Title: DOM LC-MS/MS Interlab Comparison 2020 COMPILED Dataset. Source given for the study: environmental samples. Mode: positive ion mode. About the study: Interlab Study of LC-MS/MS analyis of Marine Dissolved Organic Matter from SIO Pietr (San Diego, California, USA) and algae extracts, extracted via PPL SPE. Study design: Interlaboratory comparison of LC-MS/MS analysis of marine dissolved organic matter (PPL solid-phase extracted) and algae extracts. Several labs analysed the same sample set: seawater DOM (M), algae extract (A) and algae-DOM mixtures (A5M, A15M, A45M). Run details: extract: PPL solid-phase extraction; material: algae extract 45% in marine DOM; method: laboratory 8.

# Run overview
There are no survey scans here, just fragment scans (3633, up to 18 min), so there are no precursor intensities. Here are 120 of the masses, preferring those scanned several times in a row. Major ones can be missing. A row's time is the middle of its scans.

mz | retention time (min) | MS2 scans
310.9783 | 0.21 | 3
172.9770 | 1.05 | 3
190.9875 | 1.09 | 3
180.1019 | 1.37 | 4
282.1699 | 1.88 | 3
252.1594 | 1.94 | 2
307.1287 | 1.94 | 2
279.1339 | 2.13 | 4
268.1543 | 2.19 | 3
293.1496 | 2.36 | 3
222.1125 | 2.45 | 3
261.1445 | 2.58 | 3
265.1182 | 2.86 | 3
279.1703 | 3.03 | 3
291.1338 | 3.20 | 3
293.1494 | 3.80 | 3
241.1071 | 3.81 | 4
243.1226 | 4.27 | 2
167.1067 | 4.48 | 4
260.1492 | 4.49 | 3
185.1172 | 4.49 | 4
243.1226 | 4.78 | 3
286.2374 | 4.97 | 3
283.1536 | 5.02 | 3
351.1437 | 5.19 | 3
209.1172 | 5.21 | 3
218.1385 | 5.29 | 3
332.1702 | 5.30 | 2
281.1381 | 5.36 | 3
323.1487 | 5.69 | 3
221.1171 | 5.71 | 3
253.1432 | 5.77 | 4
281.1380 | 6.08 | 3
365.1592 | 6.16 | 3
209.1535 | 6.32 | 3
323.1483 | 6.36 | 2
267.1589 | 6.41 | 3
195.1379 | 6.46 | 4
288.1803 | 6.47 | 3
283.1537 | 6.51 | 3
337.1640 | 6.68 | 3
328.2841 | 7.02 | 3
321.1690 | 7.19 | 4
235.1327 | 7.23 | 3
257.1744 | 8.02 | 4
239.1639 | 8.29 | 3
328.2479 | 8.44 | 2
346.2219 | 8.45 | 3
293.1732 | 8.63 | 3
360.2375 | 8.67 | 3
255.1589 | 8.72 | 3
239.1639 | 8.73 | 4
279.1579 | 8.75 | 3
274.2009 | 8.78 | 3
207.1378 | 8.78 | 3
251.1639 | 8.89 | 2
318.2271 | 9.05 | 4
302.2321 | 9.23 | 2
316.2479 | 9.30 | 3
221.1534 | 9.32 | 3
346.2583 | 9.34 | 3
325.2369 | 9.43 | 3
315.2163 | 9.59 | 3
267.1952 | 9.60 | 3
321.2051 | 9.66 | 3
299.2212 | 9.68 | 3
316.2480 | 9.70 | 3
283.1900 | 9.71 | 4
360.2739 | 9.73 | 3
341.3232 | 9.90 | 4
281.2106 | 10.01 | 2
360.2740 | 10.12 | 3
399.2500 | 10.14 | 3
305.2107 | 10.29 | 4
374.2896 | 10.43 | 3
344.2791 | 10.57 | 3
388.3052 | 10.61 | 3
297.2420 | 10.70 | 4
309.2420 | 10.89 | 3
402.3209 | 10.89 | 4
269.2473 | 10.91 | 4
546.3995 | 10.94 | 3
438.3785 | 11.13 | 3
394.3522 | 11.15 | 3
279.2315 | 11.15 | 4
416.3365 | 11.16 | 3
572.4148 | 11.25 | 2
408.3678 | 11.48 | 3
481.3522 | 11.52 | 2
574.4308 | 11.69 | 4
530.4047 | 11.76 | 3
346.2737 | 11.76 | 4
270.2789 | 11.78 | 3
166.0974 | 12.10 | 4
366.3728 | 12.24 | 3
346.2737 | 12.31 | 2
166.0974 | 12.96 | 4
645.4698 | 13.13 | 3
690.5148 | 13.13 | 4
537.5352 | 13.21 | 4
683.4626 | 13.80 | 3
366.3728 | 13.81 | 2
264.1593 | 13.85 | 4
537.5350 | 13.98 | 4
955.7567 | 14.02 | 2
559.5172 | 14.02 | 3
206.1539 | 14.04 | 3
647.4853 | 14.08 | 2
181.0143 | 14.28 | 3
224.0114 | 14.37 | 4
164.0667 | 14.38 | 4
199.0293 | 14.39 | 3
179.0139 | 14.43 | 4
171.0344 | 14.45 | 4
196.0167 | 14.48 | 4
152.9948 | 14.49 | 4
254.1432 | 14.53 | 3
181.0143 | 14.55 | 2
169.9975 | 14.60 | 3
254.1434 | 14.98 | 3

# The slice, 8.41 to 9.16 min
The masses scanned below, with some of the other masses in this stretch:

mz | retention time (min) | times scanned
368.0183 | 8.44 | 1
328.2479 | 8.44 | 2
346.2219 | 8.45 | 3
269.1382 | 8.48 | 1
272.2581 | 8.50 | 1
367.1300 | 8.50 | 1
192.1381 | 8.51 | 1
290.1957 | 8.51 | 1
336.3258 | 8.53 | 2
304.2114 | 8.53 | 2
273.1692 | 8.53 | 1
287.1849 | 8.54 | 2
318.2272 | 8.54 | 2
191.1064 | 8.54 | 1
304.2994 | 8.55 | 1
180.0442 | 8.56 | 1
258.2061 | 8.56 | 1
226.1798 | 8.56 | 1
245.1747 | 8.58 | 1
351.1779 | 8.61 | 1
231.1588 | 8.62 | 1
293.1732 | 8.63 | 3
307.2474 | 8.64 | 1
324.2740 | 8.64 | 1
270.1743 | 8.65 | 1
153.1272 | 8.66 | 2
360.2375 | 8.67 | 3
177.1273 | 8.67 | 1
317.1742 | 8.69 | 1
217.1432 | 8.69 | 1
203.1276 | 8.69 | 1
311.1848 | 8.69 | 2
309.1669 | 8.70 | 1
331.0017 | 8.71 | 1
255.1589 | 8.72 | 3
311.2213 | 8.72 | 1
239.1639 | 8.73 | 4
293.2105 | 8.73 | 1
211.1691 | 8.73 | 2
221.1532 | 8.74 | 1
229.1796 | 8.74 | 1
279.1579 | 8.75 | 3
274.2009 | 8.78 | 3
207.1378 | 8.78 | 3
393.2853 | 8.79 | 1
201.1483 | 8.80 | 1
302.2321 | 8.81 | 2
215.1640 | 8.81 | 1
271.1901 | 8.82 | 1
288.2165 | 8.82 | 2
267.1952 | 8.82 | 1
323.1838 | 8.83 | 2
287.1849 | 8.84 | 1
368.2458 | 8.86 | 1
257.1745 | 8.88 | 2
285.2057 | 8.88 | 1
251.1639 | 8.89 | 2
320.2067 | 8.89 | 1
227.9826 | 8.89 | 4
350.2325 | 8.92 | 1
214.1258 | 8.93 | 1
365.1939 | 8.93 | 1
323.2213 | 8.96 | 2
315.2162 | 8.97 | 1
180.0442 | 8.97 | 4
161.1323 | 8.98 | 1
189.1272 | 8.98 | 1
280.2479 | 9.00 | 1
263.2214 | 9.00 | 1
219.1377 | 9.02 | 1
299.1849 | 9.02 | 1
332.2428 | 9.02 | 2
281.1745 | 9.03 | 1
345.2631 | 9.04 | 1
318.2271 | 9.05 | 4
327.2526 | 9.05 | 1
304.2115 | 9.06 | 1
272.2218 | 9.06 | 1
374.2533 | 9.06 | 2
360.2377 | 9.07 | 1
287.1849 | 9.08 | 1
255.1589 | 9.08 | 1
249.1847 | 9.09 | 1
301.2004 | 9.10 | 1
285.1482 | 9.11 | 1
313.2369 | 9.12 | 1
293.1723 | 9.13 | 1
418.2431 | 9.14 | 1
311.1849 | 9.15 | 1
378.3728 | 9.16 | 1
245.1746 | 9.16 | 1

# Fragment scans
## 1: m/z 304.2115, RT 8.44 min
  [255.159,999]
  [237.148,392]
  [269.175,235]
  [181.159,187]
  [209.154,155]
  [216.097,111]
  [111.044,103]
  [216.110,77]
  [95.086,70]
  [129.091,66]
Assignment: Likely formula C15H26O5 ([M+NH4]+, ion C15H30NO5+). (p = 0.98).
Peaks:
  95.086 C7H11+
  111.044 C6H7O2+
  129.091 C7H13O2+
  181.159 C12H21O+
  209.154 C13H21O2+
  237.148 C14H21O3+
  255.159 C14H23O4+
  269.175 C15H25O4+ (loss of H2O + NH3)

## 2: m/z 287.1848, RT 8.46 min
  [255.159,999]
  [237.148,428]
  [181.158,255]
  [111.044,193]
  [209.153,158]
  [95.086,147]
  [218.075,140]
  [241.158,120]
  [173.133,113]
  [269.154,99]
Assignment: Comes out with scan 1, and the two masses fit one molecule, C15H26O5, as [M+NH4]+ there and [M+H]+ here. That would make the ion C15H27O5+.
Peaks:
  95.086 C7H11+
  111.044 C6H7O2+
  173.133 C13H17+
  181.158 C12H21O+
  209.153 C13H21O2+ (loss of C2H6O3)
  237.148 C14H21O3+
  255.159 C14H23O4+ (loss of CH4O)
Chance of each structure for C15H26O5 [M+H]+:
  COC(=O)CCC(=O)CCCCCCCCCC(=O)O (in silico): 6%
  4-oxopentadecanedioic acid, O=C(O)CCCCCCCCCCC(=O)CCC(=O)O: 4%
  something else: 90%

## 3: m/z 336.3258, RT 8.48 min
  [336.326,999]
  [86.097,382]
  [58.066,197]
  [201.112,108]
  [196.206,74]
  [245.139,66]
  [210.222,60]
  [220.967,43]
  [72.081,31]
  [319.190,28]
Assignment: Best ion formula, uncertain: C22H42NO+. A better scan would help confirm this. (p = 0.87).
Peaks:
  58.066 C3H8N+
  72.081 C4H10N+
  86.097 C5H12N+
  196.206 C13H26N+
  210.222 C14H28N+
  336.326 C22H42NO+ (precursor)

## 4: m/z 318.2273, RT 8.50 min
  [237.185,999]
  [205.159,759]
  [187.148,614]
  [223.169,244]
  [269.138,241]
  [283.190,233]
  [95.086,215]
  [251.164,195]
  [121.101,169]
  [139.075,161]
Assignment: Likely formula C16H28O5 ([M+NH4]+, ion C16H32NO5+). (p = 0.98).
Peaks:
  95.086 C7H11+
  121.101 C9H13+
  139.075 C8H11O2+
  187.148 C14H19+
  205.159 C14H21O+
  223.169 C14H23O2+
  237.185 C15H25O2+
  251.164 C15H23O3+
  283.190 C16H27O4+ (loss of H2O + NH3)

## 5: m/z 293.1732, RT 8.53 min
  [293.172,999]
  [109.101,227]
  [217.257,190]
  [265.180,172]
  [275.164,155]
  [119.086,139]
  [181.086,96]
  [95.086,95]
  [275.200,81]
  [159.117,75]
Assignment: Precursor loses H2O to 275.164, CO to 265.180. Fragments with one fitting formula: 159.117 C12H15+, 119.086 C9H11+, 109.101 C8H13+, 95.086 C7H11+.

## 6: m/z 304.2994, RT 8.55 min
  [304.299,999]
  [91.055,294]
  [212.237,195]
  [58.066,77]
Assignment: Benzododecinium, CCCCCCCCCCCC[N+](C)(C)Cc1ccccc1 or a close isomer (C21H38N, [M]+). (p = 0.96). Likely class: Benzene and substituted derivatives.
Peaks:
  58.066 C3H8N+
  91.055 C7H7+
  212.237 C14H30N+ (loss of C7H8)
  304.299 C21H38N+ (precursor)
Chance of each structure for C21H38N [M]+:
  Benzododecinium, CCCCCCCCCCCC[N+](C)(C)Cc1ccccc1: 48%
  something else: 52%

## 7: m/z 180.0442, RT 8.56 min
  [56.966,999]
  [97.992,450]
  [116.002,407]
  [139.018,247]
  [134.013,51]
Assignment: Reads as calcium adduct ion (CaC6H10N3O+). (p = 0.94)

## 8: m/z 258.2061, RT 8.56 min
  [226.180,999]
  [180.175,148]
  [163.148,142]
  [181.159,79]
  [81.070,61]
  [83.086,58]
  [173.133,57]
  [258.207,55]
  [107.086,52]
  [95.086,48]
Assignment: Likely formula C14H27NO3 ([M+H]+, ion C14H28NO3+). (p = 0.99). Likely class: Fatty Acyls.
Peaks:
  81.070 C6H9+
  83.086 C6H11+
  95.086 C7H11+
  107.086 C8H11+
  163.148 C12H19+
  173.133 C13H17+
  180.175 C12H22N+ (loss of C2H6O3)
  181.159 C12H21O+ (loss of C2H7NO2)
  226.180 C13H24NO2+ (loss of CH4O)
  258.207 C14H28NO3+ (precursor)
Chance of each structure for C14H27NO3 [M+H]+:
  COC(=O)CCCCCCCCCCCC(N)=O (in silico): 9%
  14-amino-14-oxotetradecanoic acid, NC(=O)CCCCCCCCCCCCC(=O)O (in silico): 3%
  something else: 88%

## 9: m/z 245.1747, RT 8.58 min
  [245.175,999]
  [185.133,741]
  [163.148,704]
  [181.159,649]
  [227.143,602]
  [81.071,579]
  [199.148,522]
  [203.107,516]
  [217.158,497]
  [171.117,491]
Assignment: Likely formula C13H24O4 ([M+H]+, ion C13H25O4+). A better scan would help confirm this. (p = 0.91).
Peaks:
  81.071 C6H9+
  163.148 C12H19+
  181.159 C12H21O+ (loss of CH2O2 + H2O)
  245.175 C13H25O4+ (precursor)
Chance of each structure for C13H24O4 [M+H]+:
  12-methoxy-12-oxododecanoic acid, COC(=O)CCCCCCCCCCC(=O)O: 14%
  Brassylic acid, O=C(O)CCCCCCCCCCCC(=O)O: 3%
  something else: 83%

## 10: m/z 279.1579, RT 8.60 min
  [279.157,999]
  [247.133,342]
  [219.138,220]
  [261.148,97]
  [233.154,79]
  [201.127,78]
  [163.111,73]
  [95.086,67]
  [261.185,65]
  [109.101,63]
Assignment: Precursor loses H2O to 261.148, CH4O to 247.133, CH2O2 to 233.154, C2H4O2 to 219.138. Candidate ion formulas, none certain: C16H23O4+ 0.82. Under C16H23O4+: fragments: 261.148 C16H21O3+, 247.133 C15H19O3+, 233.154 C15H21O2+, 219.138 C14H19O2+, 201.127 C14H17O+, 163.111 C11H15O+, 109.101 C8H13+, 95.086 C7H11+. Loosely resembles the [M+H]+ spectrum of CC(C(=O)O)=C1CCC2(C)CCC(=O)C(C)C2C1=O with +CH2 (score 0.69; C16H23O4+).

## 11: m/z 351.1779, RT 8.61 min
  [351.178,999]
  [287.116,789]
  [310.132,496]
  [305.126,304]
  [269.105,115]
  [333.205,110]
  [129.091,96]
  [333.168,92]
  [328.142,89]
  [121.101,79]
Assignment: Best ion formula, uncertain: C17H28NaO6+. This ion alone may not settle the call. Much of the strong signal is not assigned to this ion.

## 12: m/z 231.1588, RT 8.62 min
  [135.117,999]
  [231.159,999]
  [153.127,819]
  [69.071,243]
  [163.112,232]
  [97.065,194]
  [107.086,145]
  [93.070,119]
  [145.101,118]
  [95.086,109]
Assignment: Tentatively 11-methoxy-11-oxoundecanoic acid, COC(=O)CCCCCCCCCC(=O)O or a related isomer (C12H22O4, [M+H]+). (p = 0.51).
Peaks:
  69.071 C5H9+
  93.070 C7H9+
  95.086 C7H11+
  97.065 C6H9O+
  107.086 C8H11+
  135.117 C10H15+
  145.101 C11H13+
  153.127 C10H17O+ (loss of C2H6O3)
  163.112 C11H15O+
  231.159 C12H23O4+ (precursor)
Chance of each structure for C12H22O4 [M+H]+:
  11-methoxy-11-oxoundecanoic acid, COC(=O)CCCCCCCCCC(=O)O: 11%
  Dodecanedioic acid, O=C(O)CCCCCCCCCCC(=O)O: 11%
  something else: 78%

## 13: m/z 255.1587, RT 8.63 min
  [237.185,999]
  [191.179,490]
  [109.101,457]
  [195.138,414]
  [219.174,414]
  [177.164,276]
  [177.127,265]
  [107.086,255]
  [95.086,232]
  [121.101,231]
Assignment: Likely formula C14H22O4 ([M+H]+, ion C14H23O4+). (p = 0.71).
Peaks:
  95.086 C7H11+
  107.086 C8H11+
  109.101 C8H13+
  121.101 C9H13+
  177.127 C12H17O+ (loss of C2H6O3)
  177.164 C13H21+ (loss of CH2O4)
  195.138 C12H19O2+ (loss of C2H4O2)

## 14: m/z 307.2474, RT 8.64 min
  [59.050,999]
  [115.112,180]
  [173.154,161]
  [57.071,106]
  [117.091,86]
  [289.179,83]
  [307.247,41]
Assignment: Likely formula C16H34O5 ([M+H]+, ion C16H35O5+). (p = 0.98). Likely class: Organooxygen compounds.
Peaks:
  57.071 C4H9+
  59.050 C3H7O+
  115.112 C7H15O+
  117.091 C6H13O2+
  173.154 C10H21O2+
  307.247 C16H35O5+ (precursor)
Chance of each structure for C16H34O5 [M+H]+:
  3-[3-[3-(3-butoxypropoxy)propoxy]propoxy]propan-1-ol, CCCCOCCCOCCCOCCCOCCCO: 18%
  CCCCOCC(C)OCC(C)OCC(C)OCC(C)O: 13%
  something else: 69%

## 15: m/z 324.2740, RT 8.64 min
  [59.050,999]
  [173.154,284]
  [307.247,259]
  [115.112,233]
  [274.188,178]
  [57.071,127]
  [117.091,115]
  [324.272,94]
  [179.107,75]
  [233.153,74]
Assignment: Appears at about the same time as scan 14, and together they fit one molecule, C16H34O5, as [M+H]+ there and [M+NH4]+ here. That would make the ion C16H38NO5+.
Peaks:
  57.071 C4H9+
  59.050 C3H7O+
  115.112 C7H15O+
  117.091 C6H13O2+
  173.154 C10H21O2+
  307.247 C16H35O5+ (loss of NH3)
  324.272 C16H38NO5+ (precursor)

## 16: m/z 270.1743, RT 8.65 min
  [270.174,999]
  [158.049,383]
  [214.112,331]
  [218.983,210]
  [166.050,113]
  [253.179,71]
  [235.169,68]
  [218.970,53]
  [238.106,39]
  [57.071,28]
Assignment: Likely formula C12H23N5S ([M+H]+, ion C12H24N5S+). A better scan would help confirm this. (p = 0.76).
Peaks:
  57.071 C4H9+
  214.112 C8H16N5S+ (loss of C4H8)
  270.174 C12H24N5S+ (precursor)
Chance of each structure for C12H23N5S [M+H]+:
  CSc1nc(NCC(C)C)nc(NCC(C)C)n1: 5%
  CSc1nc(NC(C)(C)C)nc(NC(C)(C)C)n1: 5%
  something else: 90%

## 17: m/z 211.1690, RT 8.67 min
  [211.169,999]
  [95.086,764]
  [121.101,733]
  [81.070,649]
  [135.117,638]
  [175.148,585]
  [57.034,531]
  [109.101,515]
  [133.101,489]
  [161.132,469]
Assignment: The ion is C13H23O2+. (p = 1.00).
Peaks:
  57.034 C3H5O+
  81.070 C6H9+
  95.086 C7H11+
  109.101 C8H13+
  121.101 C9H13+ (loss of C4H10O2)
  133.101 C10H13+
  135.117 C10H15+ (loss of C3H8O2)
  161.132 C12H17+
  175.148 C13H19+ (loss of 2 H2O)
  211.169 C13H23O2+ (precursor)

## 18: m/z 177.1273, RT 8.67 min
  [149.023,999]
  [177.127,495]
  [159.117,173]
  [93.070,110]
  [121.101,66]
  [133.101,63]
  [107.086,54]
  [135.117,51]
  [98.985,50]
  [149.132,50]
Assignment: The ion is C12H17O+. A better scan would help confirm this. Much of the strong signal is not assigned to this ion.

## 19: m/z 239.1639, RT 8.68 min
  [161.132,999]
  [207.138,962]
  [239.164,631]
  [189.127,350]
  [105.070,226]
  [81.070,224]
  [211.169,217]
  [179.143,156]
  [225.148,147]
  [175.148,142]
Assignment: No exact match. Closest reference: Methyl jasmonate, CCC=CCC1C(=O)CCC1CC(=O)OC ([M+H]+ 225.1485), shifted by +14.0157 (+CH2). Formula C14H22O3, [M+H]+. Suggests one more CH2 (methylated form or homolog). The link is tentative.
Peaks:
  81.070 C6H9+
  105.070 C8H9+
  161.132 C12H17+ (loss of C2H6O3)
  175.148 C13H19+ (loss of CH2O2 + H2O)
  179.143 C12H19O+ (loss of C2H4O2)
  189.127 C13H17O+
  207.138 C13H19O2+ (loss of CH4O)
  225.148 C13H21O3+ (loss of CH2)
  239.164 C14H23O3+ (precursor)

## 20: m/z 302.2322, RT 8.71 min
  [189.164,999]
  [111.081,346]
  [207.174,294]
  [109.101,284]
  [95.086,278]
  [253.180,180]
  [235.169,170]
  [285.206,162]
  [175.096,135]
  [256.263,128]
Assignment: The ion is C16H32NO4+. (p = 1.00).
Peaks:
  95.086 C7H11+
  109.101 C8H13+
  111.081 C7H11O+
  175.096 C8H15O4+
  189.164 C14H21+
  207.174 C14H23O+
  235.169 C15H23O2+
  253.180 C15H25O3+
  285.206 C16H29O4+ (loss of NH3)

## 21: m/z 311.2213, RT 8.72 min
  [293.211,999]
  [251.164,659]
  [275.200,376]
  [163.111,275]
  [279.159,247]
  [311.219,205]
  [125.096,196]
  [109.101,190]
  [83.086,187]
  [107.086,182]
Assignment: The ion is C18H31O4+. (p = 1.00).
Peaks:
  83.086 C6H11+
  107.086 C8H11+
  109.101 C8H13+
  125.096 C8H13O+
  163.111 C11H15O+
  251.164 C15H23O3+ (loss of C3H8O)
  275.200 C18H27O2+ (loss of 2 H2O)
  293.211 C18H29O3+ (loss of H2O)
  311.219 C18H31O4+ (precursor)

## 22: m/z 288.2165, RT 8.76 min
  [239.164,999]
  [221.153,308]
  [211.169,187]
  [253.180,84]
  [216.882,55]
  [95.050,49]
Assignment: The ion is C15H30NO4+. (p = 1.00).
Peaks:
  95.050 C6H7O+
  211.169 C13H23O2+ (loss of C2H7NO2)
  221.153 C14H21O2+
  239.164 C14H23O3+
  253.180 C15H25O3+ (loss of H2O + NH3)

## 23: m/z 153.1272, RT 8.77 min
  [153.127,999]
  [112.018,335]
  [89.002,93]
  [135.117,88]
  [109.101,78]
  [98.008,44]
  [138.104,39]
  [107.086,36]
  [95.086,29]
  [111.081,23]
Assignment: Likely formula C10H16O ([M+H]+, ion C10H17O+).

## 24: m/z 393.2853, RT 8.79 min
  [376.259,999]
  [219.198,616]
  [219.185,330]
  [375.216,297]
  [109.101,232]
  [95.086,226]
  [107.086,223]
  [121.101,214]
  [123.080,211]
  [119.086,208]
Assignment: Best ion formula, uncertain: C21H37N4O3+. This ion alone may not settle the call. (p = 0.55).
Peaks:
  95.086 C7H11+
  107.086 C8H11+
  109.101 C8H13+
  119.086 C9H11+
  121.101 C9H13+
  123.080 C8H11O+
  219.198 C15H25N+•
  376.259 C21H34N3O3+ (loss of NH3)

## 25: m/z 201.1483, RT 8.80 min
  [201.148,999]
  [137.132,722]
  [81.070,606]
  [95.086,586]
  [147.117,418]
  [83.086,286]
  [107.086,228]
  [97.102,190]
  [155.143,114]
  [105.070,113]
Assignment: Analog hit: Brassylic acid | O=C(O)CCCCCCCCCCCC(=O)O | [M+H-H2O]+ | delta -26.0157 | -C2H2. That gives C11H21O3+. Treat the relationship as a lead only.
Peaks:
  81.070 C6H9+
  83.086 C6H11+
  95.086 C7H11+
  97.102 C7H13+
  105.070 C8H9+
  107.086 C8H11+
  137.132 C10H17+ (loss of CH2O2 + H2O)
  147.117 C11H15+ (loss of 3 H2O)
  155.143 C10H19O+ (loss of CH2O2)
  201.148 C11H21O3+ (precursor)

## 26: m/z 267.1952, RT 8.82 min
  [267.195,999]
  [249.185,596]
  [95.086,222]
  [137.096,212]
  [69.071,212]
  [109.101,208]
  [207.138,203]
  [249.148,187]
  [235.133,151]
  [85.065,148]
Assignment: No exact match. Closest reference: b-Caryophyllene oxide, C=C1CCC2OC2(C)CCC2C1CC2(C)C ([M+H]+ 221.1900), shifted by +46.0055 (+CH2O2). That gives C16H26O3 ([M+H]+). Treat the relationship as a lead only.
Peaks:
  69.071 C5H9+
  85.065 C5H9O+
  95.086 C7H11+
  109.101 C8H13+
  137.096 C9H13O+
  207.138 C13H19O2+ (loss of C3H8O)
  249.185 C16H25O2+ (loss of H2O)
  267.195 C16H27O3+ (precursor)

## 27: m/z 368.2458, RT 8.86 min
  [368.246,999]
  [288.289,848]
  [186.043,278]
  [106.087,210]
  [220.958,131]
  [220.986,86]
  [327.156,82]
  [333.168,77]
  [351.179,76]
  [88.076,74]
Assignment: Best ion formula, uncertain: C17H38NO5S+. (p = 0.72).
Peaks:
  88.076 C4H10NO+
  106.087 C4H12NO2+
  186.043 C4H12NO5S+
  288.289 C17H38NO2+ (loss of SO3)
  368.246 C17H38NO5S+ (precursor)

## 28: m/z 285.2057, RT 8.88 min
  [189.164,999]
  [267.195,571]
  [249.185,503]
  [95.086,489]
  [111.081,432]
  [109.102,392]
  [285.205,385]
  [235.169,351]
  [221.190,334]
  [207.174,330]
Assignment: The ion is C16H29O4+. (p = 1.00).
Peaks:
  95.086 C7H11+
  109.102 C8H13+
  111.081 C7H11O+
  189.164 C14H21+
  207.174 C14H23O+ (loss of C2H6O3)
  221.190 C15H25O+ (loss of CH2O2 + H2O)
  235.169 C15H23O2+
  249.185 C16H25O2+ (loss of 2 H2O)
  267.195 C16H27O3+ (loss of H2O)
  285.205 C16H29O4+ (precursor)

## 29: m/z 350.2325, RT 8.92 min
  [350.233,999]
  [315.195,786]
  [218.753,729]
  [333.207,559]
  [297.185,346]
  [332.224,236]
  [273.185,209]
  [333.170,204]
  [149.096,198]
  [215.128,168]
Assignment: Likely formula C20H28O4 ([M+NH4]+, ion C20H32NO4+). (p = 0.97).
Peaks:
  149.096 C10H13O+
  215.128 C11H19O4+
  273.185 C18H25O2+ (loss of C2H7NO2)
  297.185 C20H25O2+ (loss of 2 H2O + NH3)
  315.195 C20H27O3+ (loss of H2O + NH3)
  333.207 C20H29O4+ (loss of NH3)
  350.233 C20H32NO4+ (precursor)
Chance of each structure for C20H28O4 [M+NH4]+:
  CC(C)(O)c1ccc2c(c1)C(O)CC1C(C)(C(=O)O)CCCC21C: 7%
  CC1CC(O)C2(C)C(C(=O)O)=CCCC2C1(C)CCc1ccoc1: 5%
  something else: 88%

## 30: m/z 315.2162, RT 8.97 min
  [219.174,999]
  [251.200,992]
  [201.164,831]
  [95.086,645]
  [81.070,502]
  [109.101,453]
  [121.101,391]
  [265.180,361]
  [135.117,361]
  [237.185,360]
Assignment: Likely formula C17H30O5 ([M+H]+, ion C17H31O5+). (p = 0.96).
Peaks:
  81.070 C6H9+
  95.086 C7H11+
  109.101 C8H13+
  121.101 C9H13+
  135.117 C10H15+
  201.164 C15H21+
  219.174 C15H23O+
  237.185 C15H25O2+ (loss of C2H6O3)
  251.200 C16H27O2+ (loss of CH2O2 + H2O)
  265.180 C16H25O3+

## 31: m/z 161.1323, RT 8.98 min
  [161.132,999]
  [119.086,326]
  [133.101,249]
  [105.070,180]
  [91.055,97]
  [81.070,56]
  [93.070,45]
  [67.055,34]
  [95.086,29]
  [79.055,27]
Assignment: The ion is C12H17+. (p = 0.99).
Peaks:
  67.055 C5H7+ (loss of C7H10)
  79.055 C6H7+ (loss of C6H10)
  81.070 C6H9+ (loss of C6H8)
  91.055 C7H7+ (loss of C5H10)
  93.070 C7H9+ (loss of C5H8)
  95.086 C7H11+ (loss of C5H6)
  105.070 C8H9+ (loss of C4H8)
  119.086 C9H11+ (loss of C3H6)
  133.101 C10H13+ (loss of C2H4)
  161.132 C12H17+ (precursor)

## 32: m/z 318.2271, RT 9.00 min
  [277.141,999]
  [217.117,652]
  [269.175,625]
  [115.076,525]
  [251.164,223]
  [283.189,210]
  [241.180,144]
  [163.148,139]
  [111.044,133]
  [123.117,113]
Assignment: Likely formula C16H28O5 ([M+NH4]+, ion C16H32NO5+). A better scan would help confirm this. (p = 0.89).
Peaks:
  111.044 C6H7O2+
  115.076 C6H11O2+
  123.117 C9H15+
  163.148 C12H19+
  241.180 C14H25O3+ (loss of C2H7NO2)
  251.164 C15H23O3+
  269.175 C15H25O4+
Chance of each structure for C16H28O5 [M+NH4]+:
  dimethyl 3-oxotetradecanedioate, COC(=O)CCCCCCCCCCC(=O)CC(=O)OC: 29%
  something else: 71%

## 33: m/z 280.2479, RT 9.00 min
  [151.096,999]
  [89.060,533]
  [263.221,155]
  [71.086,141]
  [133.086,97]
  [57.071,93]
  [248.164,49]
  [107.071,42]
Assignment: [M+NH4]+ of C14H30O4; best candidate, uncertain: 2-[2-(2-octoxyethoxy)ethoxy]ethanol, CCCCCCCCOCCOCCOCCO. (p = 0.58). Likely class: Organooxygen compounds.
Peaks:
  57.071 C4H9+
  71.086 C5H11+
  107.071 C4H11O3+
  151.096 C6H15O4+
  263.221 C14H31O4+ (loss of NH3)
Chance of each structure for C14H30O4 [M+NH4]+:
  2-[2-(2-octoxyethoxy)ethoxy]ethanol, CCCCCCCCOCCOCCOCCO: 58%
  2-[2-[2-(2-ethylhexoxy)ethoxy]ethoxy]ethanol, CCCCC(CC)COCCOCCOCCO: 3%
  something else: 39%

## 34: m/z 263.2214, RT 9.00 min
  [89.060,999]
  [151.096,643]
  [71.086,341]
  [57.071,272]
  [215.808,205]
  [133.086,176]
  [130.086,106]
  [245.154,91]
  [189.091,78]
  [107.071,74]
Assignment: Comes out with scan 33, and together they fit one molecule, C14H30O4, as [M+NH4]+ there and [M+H]+ here. Tentatively 2-[2-(2-octoxyethoxy)ethoxy]ethanol, CCCCCCCCOCCOCCOCCO or a related isomer (C14H30O4, [M+H]+). (p = 0.51). Likely class: Organooxygen compounds.
Peaks:
  57.071 C4H9+
  71.086 C5H11+
  107.071 C4H11O3+
  151.096 C6H15O4+
Chance of each structure for C14H30O4 [M+H]+:
  2-[2-(2-octoxyethoxy)ethoxy]ethanol, CCCCCCCCOCCOCCOCCO: 37%
  something else: 63%

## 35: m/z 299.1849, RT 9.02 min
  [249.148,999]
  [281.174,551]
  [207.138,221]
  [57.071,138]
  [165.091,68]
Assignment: Likely formula C16H26O5 ([M+H]+, ion C16H27O5+). (p = 0.97).
Peaks:
  57.071 C4H9+
  165.091 C10H13O2+
  207.138 C13H19O2+ (loss of C3H8O3)
  249.148 C15H21O3+
  281.174 C16H25O4+ (loss of H2O)

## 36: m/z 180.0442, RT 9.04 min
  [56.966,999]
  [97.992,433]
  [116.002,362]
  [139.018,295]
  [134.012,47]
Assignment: Reads as calcium adduct ion (CaC6H10N3O+). (p = 0.94)

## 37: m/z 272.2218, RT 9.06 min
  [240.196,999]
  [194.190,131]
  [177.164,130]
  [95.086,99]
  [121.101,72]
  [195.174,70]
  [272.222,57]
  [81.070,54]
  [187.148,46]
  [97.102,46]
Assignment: Likely formula C15H29NO3 ([M+H]+, ion C15H30NO3+). (p = 0.99).
Peaks:
  81.070 C6H9+
  95.086 C7H11+
  97.102 C7H13+
  121.101 C9H13+
  177.164 C13H21+
  187.148 C14H19+
  194.190 C13H24N+ (loss of C2H6O3)
  195.174 C13H23O+ (loss of C2H7NO2)
  240.196 C14H26NO2+ (loss of CH4O)
  272.222 C15H30NO3+ (precursor)

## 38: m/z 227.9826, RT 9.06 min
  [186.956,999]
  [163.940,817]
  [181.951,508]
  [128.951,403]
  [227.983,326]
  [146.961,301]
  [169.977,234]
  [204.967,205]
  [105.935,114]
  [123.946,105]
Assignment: Reads as inorganic or metal-containing ion. (p = 0.80)

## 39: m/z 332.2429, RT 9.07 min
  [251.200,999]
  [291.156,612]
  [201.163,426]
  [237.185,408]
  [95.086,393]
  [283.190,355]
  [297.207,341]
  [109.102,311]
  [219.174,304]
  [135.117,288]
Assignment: Comes out with scan 30, and the two masses fit one molecule, C17H30O5, as [M+H]+ there and [M+NH4]+ here. That would make the ion C17H34NO5+.
Peaks:
  95.086 C7H11+
  109.102 C8H13+
  135.117 C10H15+
  201.163 C15H21+
  219.174 C15H23O+
  237.185 C15H25O2+
  251.200 C16H27O2+
  283.190 C16H27O4+
  297.207 C17H29O4+ (loss of H2O + NH3)

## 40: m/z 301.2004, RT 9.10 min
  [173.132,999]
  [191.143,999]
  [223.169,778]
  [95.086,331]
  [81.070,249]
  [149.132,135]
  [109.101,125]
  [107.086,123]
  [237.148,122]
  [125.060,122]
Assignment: Elutes with scan 32, and together they fit one molecule, C16H28O5, as [M+NH4]+ there and [M+H]+ here. The ion is then C16H29O5+.
Peaks:
  81.070 C6H9+
  95.086 C7H11+
  107.086 C8H11+
  109.101 C8H13+
  125.060 C7H9O2+
  149.132 C11H17+
  173.132 C13H17+
  191.143 C13H19O+
  223.169 C14H23O2+ (loss of C2H6O3)
  237.148 C14H21O3+

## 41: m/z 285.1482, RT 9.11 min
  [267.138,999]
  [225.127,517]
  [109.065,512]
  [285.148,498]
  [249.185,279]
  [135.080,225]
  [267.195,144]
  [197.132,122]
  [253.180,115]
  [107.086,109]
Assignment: The ion is C18H21O3+. (p = 0.98).
Peaks:
  107.086 C8H11+
  109.065 C7H9O+
  135.080 C9H11O+
  197.132 C15H17+ (loss of C3H4O3)
  225.127 C16H17O+ (loss of C2H4O2)
  267.138 C18H19O2+ (loss of H2O)
  285.148 C18H21O3+ (precursor)

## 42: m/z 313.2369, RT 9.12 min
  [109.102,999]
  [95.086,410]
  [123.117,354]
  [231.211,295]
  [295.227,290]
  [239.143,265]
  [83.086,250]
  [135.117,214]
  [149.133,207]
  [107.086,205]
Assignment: Likely formula C18H32O4 ([M+H]+, ion C18H33O4+). (p = 0.80).
Peaks:
  83.086 C6H11+
  95.086 C7H11+
  107.086 C8H11+
  109.102 C8H13+
  123.117 C9H15+
  135.117 C10H15+
  149.133 C11H17+
  231.211 C17H27+
  295.227 C18H31O3+ (loss of H2O)

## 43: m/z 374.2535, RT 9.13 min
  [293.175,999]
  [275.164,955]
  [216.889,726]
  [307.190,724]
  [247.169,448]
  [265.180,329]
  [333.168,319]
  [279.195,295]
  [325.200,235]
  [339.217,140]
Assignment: Likely formula C19H32O6 ([M+NH4]+, ion C19H36NO6+). A better scan would help confirm this. (p = 0.92).
Peaks:
  247.169 C16H23O2+
  265.180 C16H25O3+
  275.164 C17H23O3+
  279.195 C17H27O3+
  293.175 C17H25O4+
  307.190 C18H27O4+
  325.200 C18H29O5+
  339.217 C19H31O5+ (loss of H2O + NH3)

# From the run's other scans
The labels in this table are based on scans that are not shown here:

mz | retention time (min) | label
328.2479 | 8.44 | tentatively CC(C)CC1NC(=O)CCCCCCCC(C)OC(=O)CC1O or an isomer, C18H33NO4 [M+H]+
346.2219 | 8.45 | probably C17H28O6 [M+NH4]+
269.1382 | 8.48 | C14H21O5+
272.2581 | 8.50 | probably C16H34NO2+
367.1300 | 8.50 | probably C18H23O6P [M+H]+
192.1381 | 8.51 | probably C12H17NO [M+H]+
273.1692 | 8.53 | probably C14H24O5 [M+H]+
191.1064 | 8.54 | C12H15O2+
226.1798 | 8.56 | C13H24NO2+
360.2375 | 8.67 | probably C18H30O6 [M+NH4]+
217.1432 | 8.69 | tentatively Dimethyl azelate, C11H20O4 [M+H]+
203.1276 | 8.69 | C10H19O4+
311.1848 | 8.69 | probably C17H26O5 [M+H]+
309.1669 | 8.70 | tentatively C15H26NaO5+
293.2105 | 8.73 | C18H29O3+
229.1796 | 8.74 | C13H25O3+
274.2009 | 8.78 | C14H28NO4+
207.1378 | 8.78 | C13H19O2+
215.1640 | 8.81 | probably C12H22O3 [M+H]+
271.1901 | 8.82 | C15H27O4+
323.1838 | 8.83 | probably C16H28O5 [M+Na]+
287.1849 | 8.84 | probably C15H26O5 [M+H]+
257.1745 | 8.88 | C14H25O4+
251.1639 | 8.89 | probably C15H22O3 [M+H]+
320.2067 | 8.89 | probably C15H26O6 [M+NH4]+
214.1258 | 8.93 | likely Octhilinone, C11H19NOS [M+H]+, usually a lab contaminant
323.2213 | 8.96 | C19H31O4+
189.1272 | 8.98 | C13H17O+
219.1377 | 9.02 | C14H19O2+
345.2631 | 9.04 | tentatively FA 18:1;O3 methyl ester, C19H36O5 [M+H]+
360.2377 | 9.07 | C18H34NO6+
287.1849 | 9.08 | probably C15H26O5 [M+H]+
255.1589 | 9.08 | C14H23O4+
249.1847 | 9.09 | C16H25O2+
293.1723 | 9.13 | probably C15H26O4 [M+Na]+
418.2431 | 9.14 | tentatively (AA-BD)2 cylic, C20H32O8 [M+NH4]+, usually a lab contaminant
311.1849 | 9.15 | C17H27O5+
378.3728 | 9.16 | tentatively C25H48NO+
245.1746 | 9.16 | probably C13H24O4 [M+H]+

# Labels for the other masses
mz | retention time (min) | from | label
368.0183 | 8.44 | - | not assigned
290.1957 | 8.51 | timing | probably [M+NH4]+ of the molecule that gives 273.1692 (C14H24O5)
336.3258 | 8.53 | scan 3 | tentatively C22H42NO+
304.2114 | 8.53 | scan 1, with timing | probably [M+NH4]+ of the molecule that gives 287.1849 (C15H26O5)
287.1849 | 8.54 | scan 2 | probably C15H26O5 [M+H]+
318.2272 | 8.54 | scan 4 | probably C16H28O5 [M+NH4]+
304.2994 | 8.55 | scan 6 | Benzododecinium or an isomer, C21H38N [M]+, usually a lab contaminant
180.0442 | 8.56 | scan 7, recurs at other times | probably a calcium adduct ion (perhaps background, or a peak's tail)
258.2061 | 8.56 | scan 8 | probably C14H27NO3 [M+H]+
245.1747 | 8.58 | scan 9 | probably C13H24O4 [M+H]+
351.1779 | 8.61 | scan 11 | tentatively C17H28NaO6+ (the spectrum may be mixed)
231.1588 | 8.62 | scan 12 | tentatively 11-methoxy-11-oxoundecanoic acid or an isomer, C12H22O4 [M+H]+
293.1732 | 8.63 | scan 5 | not assigned
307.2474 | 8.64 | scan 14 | probably C16H34O5 [M+H]+
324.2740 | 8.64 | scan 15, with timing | probably [M+NH4]+ of the molecule that gives 307.2474 (C16H34O5)
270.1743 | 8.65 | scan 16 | probably C12H23N5S [M+H]+
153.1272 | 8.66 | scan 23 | probably C10H16O [M+H]+
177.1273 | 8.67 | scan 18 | probably C12H17O+ (the spectrum may be mixed)
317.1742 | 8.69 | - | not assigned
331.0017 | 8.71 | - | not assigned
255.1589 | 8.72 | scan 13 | probably C14H22O4 [M+H]+
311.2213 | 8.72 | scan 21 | C18H31O4+
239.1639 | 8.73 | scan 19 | probably C14H22O3 [M+H]+
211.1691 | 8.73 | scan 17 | C13H23O2+
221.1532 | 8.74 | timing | probably [M+H-H2O]+ of the molecule that gives 239.1639 (C14H22O3)
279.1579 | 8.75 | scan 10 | not assigned
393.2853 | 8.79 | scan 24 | tentatively C21H37N4O3+
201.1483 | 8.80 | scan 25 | C11H21O3+
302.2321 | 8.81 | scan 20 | C16H32NO4+
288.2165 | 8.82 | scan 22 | C15H30NO4+
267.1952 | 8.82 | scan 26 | probably C16H26O3 [M+H]+
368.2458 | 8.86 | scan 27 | tentatively C17H38NO5S+
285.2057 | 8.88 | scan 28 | C16H29O4+
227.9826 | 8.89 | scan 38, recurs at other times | probably an inorganic or metal-containing ion (perhaps background, or a peak's tail)
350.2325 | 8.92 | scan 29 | probably C20H28O4 [M+NH4]+
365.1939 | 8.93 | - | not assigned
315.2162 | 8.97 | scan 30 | probably C17H30O5 [M+H]+
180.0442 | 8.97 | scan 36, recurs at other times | probably a calcium adduct ion (perhaps background, or a peak's tail)
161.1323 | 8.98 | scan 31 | C12H17+
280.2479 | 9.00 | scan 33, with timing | probably [M+NH4]+ of the molecule that gives 263.2214 (tentatively 2-[2-(2-octoxyethoxy)ethoxy]ethanol or an isomer), usually a lab contaminant
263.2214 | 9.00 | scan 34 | tentatively 2-[2-(2-octoxyethoxy)ethoxy]ethanol or an isomer, C14H30O4 [M+H]+, usually a lab contaminant
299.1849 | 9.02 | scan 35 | probably C16H26O5 [M+H]+
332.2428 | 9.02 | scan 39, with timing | probably [M+NH4]+ of the molecule that gives 315.2162 (C17H30O5)
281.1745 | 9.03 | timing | probably [M+H-H2O]+ of the molecule that gives 299.1849 (C16H26O5)
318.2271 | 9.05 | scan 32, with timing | probably [M+NH4]+ of the molecule that gives 301.2004 (C16H28O5)
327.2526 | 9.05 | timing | probably [M+H-H2O]+ of the molecule that gives 345.2631 (tentatively FA 18:1;O3 methyl ester)
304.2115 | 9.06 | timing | probably [M+NH4]+ of the molecule that gives 287.1849 (C15H26O5)
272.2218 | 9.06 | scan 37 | probably C15H29NO3 [M+H]+
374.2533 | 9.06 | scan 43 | probably C19H32O6 [M+NH4]+
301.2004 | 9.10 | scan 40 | probably C16H28O5 [M+H]+
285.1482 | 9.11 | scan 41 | C18H21O3+
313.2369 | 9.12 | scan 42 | probably C18H32O4 [M+H]+

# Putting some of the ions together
- At 8.53 min, 2 masses probably come from one molecule, C14H24O5: 273.1692 [M+H]+ and 290.1957 [M+NH4]+.
- At 8.54 min, 2 masses probably come from one molecule, C15H26O5: 287.1849 [M+H]+ and 304.2114 [M+NH4]+.
- At 8.64 min, 2 masses probably come from one molecule, C16H34O5: 307.2474 [M+H]+ and 324.2740 [M+NH4]+.
- At 8.73 min, 2 masses probably come from one molecule, C14H22O3: 239.1639 [M+H]+ and 221.1532 [M+H-H2O]+.
- At 8.97 min, 2 masses probably come from one molecule, C17H30O5: 315.2162 [M+H]+ and 332.2428 [M+NH4]+.
- At 9.00 min, 2 masses probably come from one molecule, tentatively 2-[2-(2-octoxyethoxy)ethoxy]ethanol or an isomer (C14H30O4), usually a lab contaminant: 263.2214 [M+H]+ and 280.2479 [M+NH4]+.
- At 9.02 min, 2 masses probably come from one molecule, C16H26O5: 299.1849 [M+H]+ and 281.1745 [M+H-H2O]+.
- At 9.04 min, 2 masses probably come from one molecule, tentatively FA 18:1;O3 methyl ester (C19H36O5): 345.2631 [M+H]+ and 327.2526 [M+H-H2O]+.
- At 9.08 min, 2 masses probably come from one molecule, C15H26O5: 287.1849 [M+H]+ and 304.2115 [M+NH4]+.
- At 9.10 min, 2 masses probably come from one molecule, C16H28O5: 301.2004 [M+H]+ and 318.2271 [M+NH4]+.